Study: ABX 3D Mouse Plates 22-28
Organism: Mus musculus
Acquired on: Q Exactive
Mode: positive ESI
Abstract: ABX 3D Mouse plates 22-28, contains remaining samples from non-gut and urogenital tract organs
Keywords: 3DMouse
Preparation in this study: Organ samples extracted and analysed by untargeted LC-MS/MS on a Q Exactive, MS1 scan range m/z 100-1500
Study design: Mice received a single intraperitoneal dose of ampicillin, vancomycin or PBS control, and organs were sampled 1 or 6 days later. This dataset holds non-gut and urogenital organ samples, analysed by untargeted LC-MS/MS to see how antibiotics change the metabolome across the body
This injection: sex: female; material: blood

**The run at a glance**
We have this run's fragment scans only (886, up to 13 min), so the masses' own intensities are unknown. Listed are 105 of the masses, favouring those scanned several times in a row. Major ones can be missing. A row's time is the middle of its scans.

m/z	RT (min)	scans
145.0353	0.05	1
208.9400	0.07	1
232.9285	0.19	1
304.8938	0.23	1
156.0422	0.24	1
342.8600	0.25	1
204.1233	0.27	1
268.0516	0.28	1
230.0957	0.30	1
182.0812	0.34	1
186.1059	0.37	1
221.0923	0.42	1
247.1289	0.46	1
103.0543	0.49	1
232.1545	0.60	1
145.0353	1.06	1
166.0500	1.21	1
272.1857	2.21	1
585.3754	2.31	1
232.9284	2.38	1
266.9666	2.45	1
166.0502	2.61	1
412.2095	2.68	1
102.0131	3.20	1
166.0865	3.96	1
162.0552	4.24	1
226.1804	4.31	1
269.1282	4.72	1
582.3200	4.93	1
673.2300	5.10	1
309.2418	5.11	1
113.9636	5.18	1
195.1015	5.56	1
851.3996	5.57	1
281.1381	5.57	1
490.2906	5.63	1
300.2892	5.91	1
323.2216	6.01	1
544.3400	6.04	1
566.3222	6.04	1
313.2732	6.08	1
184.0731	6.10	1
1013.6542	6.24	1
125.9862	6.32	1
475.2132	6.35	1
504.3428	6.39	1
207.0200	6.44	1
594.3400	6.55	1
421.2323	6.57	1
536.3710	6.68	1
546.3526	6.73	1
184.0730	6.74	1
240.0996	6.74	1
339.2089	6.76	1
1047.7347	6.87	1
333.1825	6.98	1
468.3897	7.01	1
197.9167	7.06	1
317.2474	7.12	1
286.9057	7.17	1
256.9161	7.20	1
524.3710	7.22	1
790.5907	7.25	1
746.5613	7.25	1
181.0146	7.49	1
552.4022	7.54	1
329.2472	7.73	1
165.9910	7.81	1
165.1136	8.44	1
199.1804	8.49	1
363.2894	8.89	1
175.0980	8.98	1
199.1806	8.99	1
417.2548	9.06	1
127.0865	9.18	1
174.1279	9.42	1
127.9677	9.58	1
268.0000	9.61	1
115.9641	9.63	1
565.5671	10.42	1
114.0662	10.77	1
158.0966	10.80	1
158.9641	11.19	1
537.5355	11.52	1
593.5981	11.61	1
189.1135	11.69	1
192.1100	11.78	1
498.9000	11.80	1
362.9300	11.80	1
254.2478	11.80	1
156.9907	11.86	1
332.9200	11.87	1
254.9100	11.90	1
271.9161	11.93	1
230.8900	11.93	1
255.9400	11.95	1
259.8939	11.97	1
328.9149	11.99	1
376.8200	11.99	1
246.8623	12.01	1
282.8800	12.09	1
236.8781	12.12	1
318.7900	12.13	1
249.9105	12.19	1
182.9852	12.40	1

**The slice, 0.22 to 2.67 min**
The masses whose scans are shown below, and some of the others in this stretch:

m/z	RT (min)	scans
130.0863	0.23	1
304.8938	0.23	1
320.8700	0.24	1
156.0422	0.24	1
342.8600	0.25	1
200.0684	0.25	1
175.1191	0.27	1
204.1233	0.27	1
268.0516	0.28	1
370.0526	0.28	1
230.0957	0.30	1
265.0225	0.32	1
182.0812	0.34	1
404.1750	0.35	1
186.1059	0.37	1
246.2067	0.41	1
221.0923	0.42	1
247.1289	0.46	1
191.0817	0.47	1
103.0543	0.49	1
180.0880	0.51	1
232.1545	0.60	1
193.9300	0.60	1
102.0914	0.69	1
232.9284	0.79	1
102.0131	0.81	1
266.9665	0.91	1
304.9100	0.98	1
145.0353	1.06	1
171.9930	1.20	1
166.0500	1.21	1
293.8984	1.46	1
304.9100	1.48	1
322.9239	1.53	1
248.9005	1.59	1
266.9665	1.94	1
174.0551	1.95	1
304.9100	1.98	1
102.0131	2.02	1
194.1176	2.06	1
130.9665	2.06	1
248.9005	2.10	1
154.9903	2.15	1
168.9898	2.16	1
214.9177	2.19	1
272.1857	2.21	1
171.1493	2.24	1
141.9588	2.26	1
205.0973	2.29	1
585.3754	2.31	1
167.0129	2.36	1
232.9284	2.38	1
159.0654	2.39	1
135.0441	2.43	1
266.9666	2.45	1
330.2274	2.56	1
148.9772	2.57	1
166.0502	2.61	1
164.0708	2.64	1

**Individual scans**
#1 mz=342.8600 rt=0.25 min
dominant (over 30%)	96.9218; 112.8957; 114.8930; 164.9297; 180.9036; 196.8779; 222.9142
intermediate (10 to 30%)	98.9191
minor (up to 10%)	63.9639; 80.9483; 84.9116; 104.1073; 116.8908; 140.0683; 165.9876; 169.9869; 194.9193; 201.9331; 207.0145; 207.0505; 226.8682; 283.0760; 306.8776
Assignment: Reads as inorganic or metal-containing ion. (p = 0.65)

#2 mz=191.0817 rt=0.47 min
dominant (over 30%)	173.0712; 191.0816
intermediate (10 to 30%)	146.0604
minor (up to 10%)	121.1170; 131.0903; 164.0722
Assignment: C10H11N2O2+; most likely C10H10N2O2 as [M+H]+. No structure assigned. (p = 0.94).
Assigned peaks: 146.0604 C9H8NO+ | 173.0712 C10H9N2O+ | 191.0816 C10H11N2O2+ precursor
Candidates for C10H10N2O2 [M+H]+, with the chance of each: 0.32 Procodazole, O=C(O)CCc1nc2ccccc2[nH]1 | 0.68 not listed

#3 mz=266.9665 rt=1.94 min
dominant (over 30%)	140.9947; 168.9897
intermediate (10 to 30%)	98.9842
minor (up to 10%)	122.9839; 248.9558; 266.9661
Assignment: [M+H]+ of C3H8O10P2, probably 2,3-Bisphosphoglyceric acid, O=C(O)C(COP(=O)(O)O)OP(=O)(O)O. (p = 0.77).
Assigned peaks: 98.9842 H4O4P+ | 140.9947 C2H6O5P+ | 168.9897 C3H6O6P+ | 266.9661 C3H9O10P2+ precursor
Candidates for C3H8O10P2 [M+H]+, with the chance of each: 0.77 2,3-Bisphosphoglyceric acid, O=C(O)C(COP(=O)(O)O)OP(=O)(O)O | 0.09 1,3-Bisphosphoglyceric acid, O=C(OP(=O)(O)O)C(O)COP(=O)(O)O | 0.03 (1,2-dihydroxy-3-oxo-3-phosphonooxypropyl)phosphonic acid, O=C(OP(=O)(O)O)C(O)C(O)P(=O)(O)O | 0.11 not listed

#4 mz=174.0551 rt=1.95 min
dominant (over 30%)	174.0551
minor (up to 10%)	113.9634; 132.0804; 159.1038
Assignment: Tentative composition C10H8NO2+.

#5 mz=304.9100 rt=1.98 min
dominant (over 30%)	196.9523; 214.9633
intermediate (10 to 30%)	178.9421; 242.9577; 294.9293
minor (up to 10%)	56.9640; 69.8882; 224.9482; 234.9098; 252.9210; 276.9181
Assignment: Reads as inorganic or metal-containing ion. (p = 0.80)

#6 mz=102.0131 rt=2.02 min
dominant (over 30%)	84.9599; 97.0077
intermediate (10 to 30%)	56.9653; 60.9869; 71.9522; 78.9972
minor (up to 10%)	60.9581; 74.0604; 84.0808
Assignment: Reads as inorganic or metal-containing ion. (p = 0.80)

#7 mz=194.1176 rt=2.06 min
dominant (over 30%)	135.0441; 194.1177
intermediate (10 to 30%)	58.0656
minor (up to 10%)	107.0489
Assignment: [M]+ of C11H16NO2; best candidate, uncertain: (4-carboxyphenyl)methyl-trimethylazanium, C[N+](C)(C)Cc1ccc(C(=O)O)cc1. (p = 0.58).
Assigned peaks: 58.0656 C3H8N+ | 107.0489 C7H7O+ | 135.0441 C8H7O2+ | 194.1177 C11H16NO2+ precursor
Candidates for C11H16NO2 [M]+, with the chance of each: 0.58 (4-carboxyphenyl)methyl-trimethylazanium, C[N+](C)(C)Cc1ccc(C(=O)O)cc1 | 0.06 (3-carboxyphenyl)methyl-trimethylazanium, C[N+](C)(C)Cc1cccc(C(=O)O)c1 | 0.36 not listed

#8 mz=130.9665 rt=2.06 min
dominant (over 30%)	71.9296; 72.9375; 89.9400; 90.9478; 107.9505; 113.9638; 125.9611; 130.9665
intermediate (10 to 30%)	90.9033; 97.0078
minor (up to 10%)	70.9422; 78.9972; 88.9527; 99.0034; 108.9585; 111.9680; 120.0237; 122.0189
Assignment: Probably not a sample metabolite as such: iron adduct ion, FeC2H5NO2+. (p = 0.97)

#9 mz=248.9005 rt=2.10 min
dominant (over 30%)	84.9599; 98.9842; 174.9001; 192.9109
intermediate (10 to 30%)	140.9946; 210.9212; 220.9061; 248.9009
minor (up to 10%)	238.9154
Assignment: Reads as inorganic or metal-containing ion. (p = 0.80)

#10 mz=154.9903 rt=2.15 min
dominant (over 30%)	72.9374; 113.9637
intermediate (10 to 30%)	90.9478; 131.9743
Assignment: Reads as inorganic or metal-containing ion. (p = 0.80)

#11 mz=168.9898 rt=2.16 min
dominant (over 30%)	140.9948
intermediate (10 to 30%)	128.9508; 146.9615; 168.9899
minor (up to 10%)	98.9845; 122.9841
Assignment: C3H6O6P+; most likely C3H5O6P as [M+H]+. No structure assigned. (p = 0.80).
Assigned peaks: 98.9845 H4O4P+ | 140.9948 C2H6O5P+ | 168.9899 C3H6O6P+ precursor
Candidates for C3H5O6P [M+H]+, with the chance of each: 0.08 Phosphonopyruvate, O=C(O)C(=O)CP(=O)(O)O | 0.05 Phosphoenolpyruvate, C=C(OP(=O)(O)O)C(=O)O | 0.03 2-[formyloxy(hydroxy)phosphoryl]acetic acid, O=COP(=O)(O)CC(=O)O | 0.84 not listed

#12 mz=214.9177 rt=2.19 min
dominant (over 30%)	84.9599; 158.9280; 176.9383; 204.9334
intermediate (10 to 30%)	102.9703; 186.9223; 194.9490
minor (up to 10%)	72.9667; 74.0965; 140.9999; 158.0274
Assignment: Reads as inorganic or metal-containing ion. (p = 0.80)

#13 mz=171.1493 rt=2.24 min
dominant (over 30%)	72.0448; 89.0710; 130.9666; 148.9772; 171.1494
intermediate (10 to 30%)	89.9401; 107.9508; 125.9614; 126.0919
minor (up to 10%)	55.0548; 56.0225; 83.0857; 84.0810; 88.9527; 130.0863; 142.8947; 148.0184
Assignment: Tentative composition C9H19N2O+.

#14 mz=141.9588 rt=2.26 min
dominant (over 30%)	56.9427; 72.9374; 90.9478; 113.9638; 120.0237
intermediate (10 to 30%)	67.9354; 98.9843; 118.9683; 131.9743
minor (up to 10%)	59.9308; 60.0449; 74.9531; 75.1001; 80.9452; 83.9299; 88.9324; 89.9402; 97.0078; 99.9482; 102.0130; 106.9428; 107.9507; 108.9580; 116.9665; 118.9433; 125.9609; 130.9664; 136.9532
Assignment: Reads as inorganic or metal-containing ion. (p = 0.80)

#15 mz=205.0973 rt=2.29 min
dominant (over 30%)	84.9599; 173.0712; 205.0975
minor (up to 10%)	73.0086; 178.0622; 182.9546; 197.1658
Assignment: C11H13N2O2+; most likely C11H12N2O2 as [M+H]+. No structure assigned. (p = 0.92).
Assigned peaks: 173.0712 C10H9N2O+ | 205.0975 C11H13N2O2+ precursor

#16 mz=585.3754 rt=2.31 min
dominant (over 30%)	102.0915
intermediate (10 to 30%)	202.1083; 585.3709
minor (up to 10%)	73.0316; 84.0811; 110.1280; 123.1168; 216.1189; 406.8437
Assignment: Tentative composition C30H53N2O9+. (p = 0.69).
Assigned peaks: 84.0811 C5H10N+ | 102.0915 C5H12NO+ | 123.1168 C9H15+ | 202.1083 C9H16NO4+ | 585.3709 C30H53N2O9+ precursor
Candidates for C30H52N2O9 [M+H]+, with the chance of each: 0.10 CC1(C)CC(OC(=O)CCC(=O)OC2CC(C)(C)N(CCOC(=O)CCC(=O)O)C(C)(C)C2)CC(C)(C)N1CCO (in silico) | 0.90 not listed

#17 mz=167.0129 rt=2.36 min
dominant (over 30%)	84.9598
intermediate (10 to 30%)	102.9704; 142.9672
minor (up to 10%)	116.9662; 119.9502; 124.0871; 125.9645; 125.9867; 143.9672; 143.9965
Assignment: Probably not a sample metabolite as such: calcium adduct ion, CaC5H7N2O2+. (p = 0.86)

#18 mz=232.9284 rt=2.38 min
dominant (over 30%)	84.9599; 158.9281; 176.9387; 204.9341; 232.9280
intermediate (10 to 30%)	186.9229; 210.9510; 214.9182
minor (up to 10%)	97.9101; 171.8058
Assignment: Reads as inorganic or metal-containing ion. (p = 0.80)

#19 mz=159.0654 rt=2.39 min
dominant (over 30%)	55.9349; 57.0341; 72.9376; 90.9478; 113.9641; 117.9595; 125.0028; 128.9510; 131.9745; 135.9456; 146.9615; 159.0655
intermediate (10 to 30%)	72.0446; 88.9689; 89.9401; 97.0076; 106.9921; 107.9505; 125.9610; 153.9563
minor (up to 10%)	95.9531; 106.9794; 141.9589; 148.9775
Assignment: Tentative composition C7H11O4+. A better scan would help confirm this. Much of the strong signal is not assigned to this ion.

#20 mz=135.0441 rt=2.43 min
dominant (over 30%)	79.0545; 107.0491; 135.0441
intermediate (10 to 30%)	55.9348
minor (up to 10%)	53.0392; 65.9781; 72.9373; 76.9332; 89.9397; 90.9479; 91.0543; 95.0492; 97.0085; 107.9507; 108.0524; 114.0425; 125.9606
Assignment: Ion formula C8H7O2+; adduct and structure open. (p = 1.00).
Assigned peaks: 53.0392 C4H5+ | 79.0545 C6H7+ | 91.0543 C7H7+ | 107.0491 C7H7O+ | 135.0441 C8H7O2+ precursor
Candidates for C8H8O3 [M+H-H2O]+, with the chance of each: 0.37 Mandelic acid, O=C(O)C(O)c1ccccc1 | 0.63 not listed

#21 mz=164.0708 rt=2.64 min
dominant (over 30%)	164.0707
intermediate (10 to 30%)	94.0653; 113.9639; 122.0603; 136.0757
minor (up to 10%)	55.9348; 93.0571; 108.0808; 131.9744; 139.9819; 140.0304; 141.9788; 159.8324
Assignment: Ion formula C9H10NO2+; adduct and structure open. (p = 0.95).
Assigned peaks: 93.0571 C6H7N+• | 94.0653 C6H8N+ | 108.0808 C7H10N+ | 122.0603 C7H8NO+ | 136.0757 C8H10NO+ | 164.0707 C9H10NO2+ precursor

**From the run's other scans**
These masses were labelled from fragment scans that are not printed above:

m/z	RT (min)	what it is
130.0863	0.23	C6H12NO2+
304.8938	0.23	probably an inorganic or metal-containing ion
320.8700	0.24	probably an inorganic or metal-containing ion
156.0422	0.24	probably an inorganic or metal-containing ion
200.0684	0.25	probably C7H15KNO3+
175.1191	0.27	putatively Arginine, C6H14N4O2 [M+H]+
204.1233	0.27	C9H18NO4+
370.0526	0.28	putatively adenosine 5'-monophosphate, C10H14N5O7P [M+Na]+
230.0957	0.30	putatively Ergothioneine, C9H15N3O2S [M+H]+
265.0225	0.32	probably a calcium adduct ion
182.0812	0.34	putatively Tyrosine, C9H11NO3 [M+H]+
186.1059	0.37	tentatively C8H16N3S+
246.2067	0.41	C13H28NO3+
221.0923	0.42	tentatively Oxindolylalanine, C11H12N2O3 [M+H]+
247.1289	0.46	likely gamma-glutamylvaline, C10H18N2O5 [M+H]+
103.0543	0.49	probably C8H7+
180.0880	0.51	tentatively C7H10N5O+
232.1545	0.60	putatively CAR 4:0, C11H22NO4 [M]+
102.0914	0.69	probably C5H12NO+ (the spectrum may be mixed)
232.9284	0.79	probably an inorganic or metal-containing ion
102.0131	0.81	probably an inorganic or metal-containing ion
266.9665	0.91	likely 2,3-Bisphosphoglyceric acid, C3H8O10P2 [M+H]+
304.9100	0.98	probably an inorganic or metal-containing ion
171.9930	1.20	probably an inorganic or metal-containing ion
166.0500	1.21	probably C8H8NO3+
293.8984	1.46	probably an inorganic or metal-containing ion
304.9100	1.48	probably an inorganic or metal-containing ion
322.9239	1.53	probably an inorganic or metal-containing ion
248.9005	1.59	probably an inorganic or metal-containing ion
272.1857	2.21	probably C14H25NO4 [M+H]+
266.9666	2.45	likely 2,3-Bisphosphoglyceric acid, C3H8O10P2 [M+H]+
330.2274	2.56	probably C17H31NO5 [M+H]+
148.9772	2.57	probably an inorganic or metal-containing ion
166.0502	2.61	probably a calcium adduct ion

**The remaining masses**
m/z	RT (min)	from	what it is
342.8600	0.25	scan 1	probably an inorganic or metal-containing ion
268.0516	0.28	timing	probably [M+K]+ of the molecule that gives 230.0957 (putatively Ergothioneine)
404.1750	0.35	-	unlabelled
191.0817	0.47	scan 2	probably C10H10N2O2 [M+H]+
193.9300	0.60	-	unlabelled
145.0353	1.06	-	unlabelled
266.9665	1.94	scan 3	likely 2,3-Bisphosphoglyceric acid, C3H8O10P2 [M+H]+
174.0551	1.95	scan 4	tentatively C10H8NO2+
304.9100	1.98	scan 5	probably an inorganic or metal-containing ion
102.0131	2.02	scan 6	probably an inorganic or metal-containing ion
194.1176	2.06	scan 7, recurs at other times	tentatively (4-carboxyphenyl)methyl-trimethylazanium, C11H16NO2 [M]+, usually a lab contaminant (perhaps background, or a peak's tail)
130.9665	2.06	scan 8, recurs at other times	probably an iron adduct ion (perhaps background, or a peak's tail)
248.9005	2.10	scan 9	probably an inorganic or metal-containing ion
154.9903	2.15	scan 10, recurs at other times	probably an inorganic or metal-containing ion (perhaps background, or a peak's tail)
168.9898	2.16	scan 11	probably C3H5O6P [M+H]+
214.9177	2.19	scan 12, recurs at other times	probably an inorganic or metal-containing ion (perhaps background, or a peak's tail)
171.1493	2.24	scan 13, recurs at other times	tentatively C9H19N2O+ (perhaps background, or a peak's tail)
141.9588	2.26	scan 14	probably an inorganic or metal-containing ion
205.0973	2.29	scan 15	probably C11H12N2O2 [M+H]+
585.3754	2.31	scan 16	tentatively C30H53N2O9+
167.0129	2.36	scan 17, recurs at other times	probably a calcium adduct ion (perhaps background, or a peak's tail)
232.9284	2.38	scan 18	probably an inorganic or metal-containing ion
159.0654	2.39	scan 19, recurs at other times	tentatively C7H11O4+ (the spectrum may be mixed) (perhaps background, or a peak's tail)
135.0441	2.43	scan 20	C8H7O2+
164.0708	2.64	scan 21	C9H10NO2+

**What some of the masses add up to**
- At 0.30 min, 2 masses probably come from one molecule, putatively Ergothioneine (C9H15N3O2S): 230.0957 [M+H]+ and 268.0516 [M+K]+.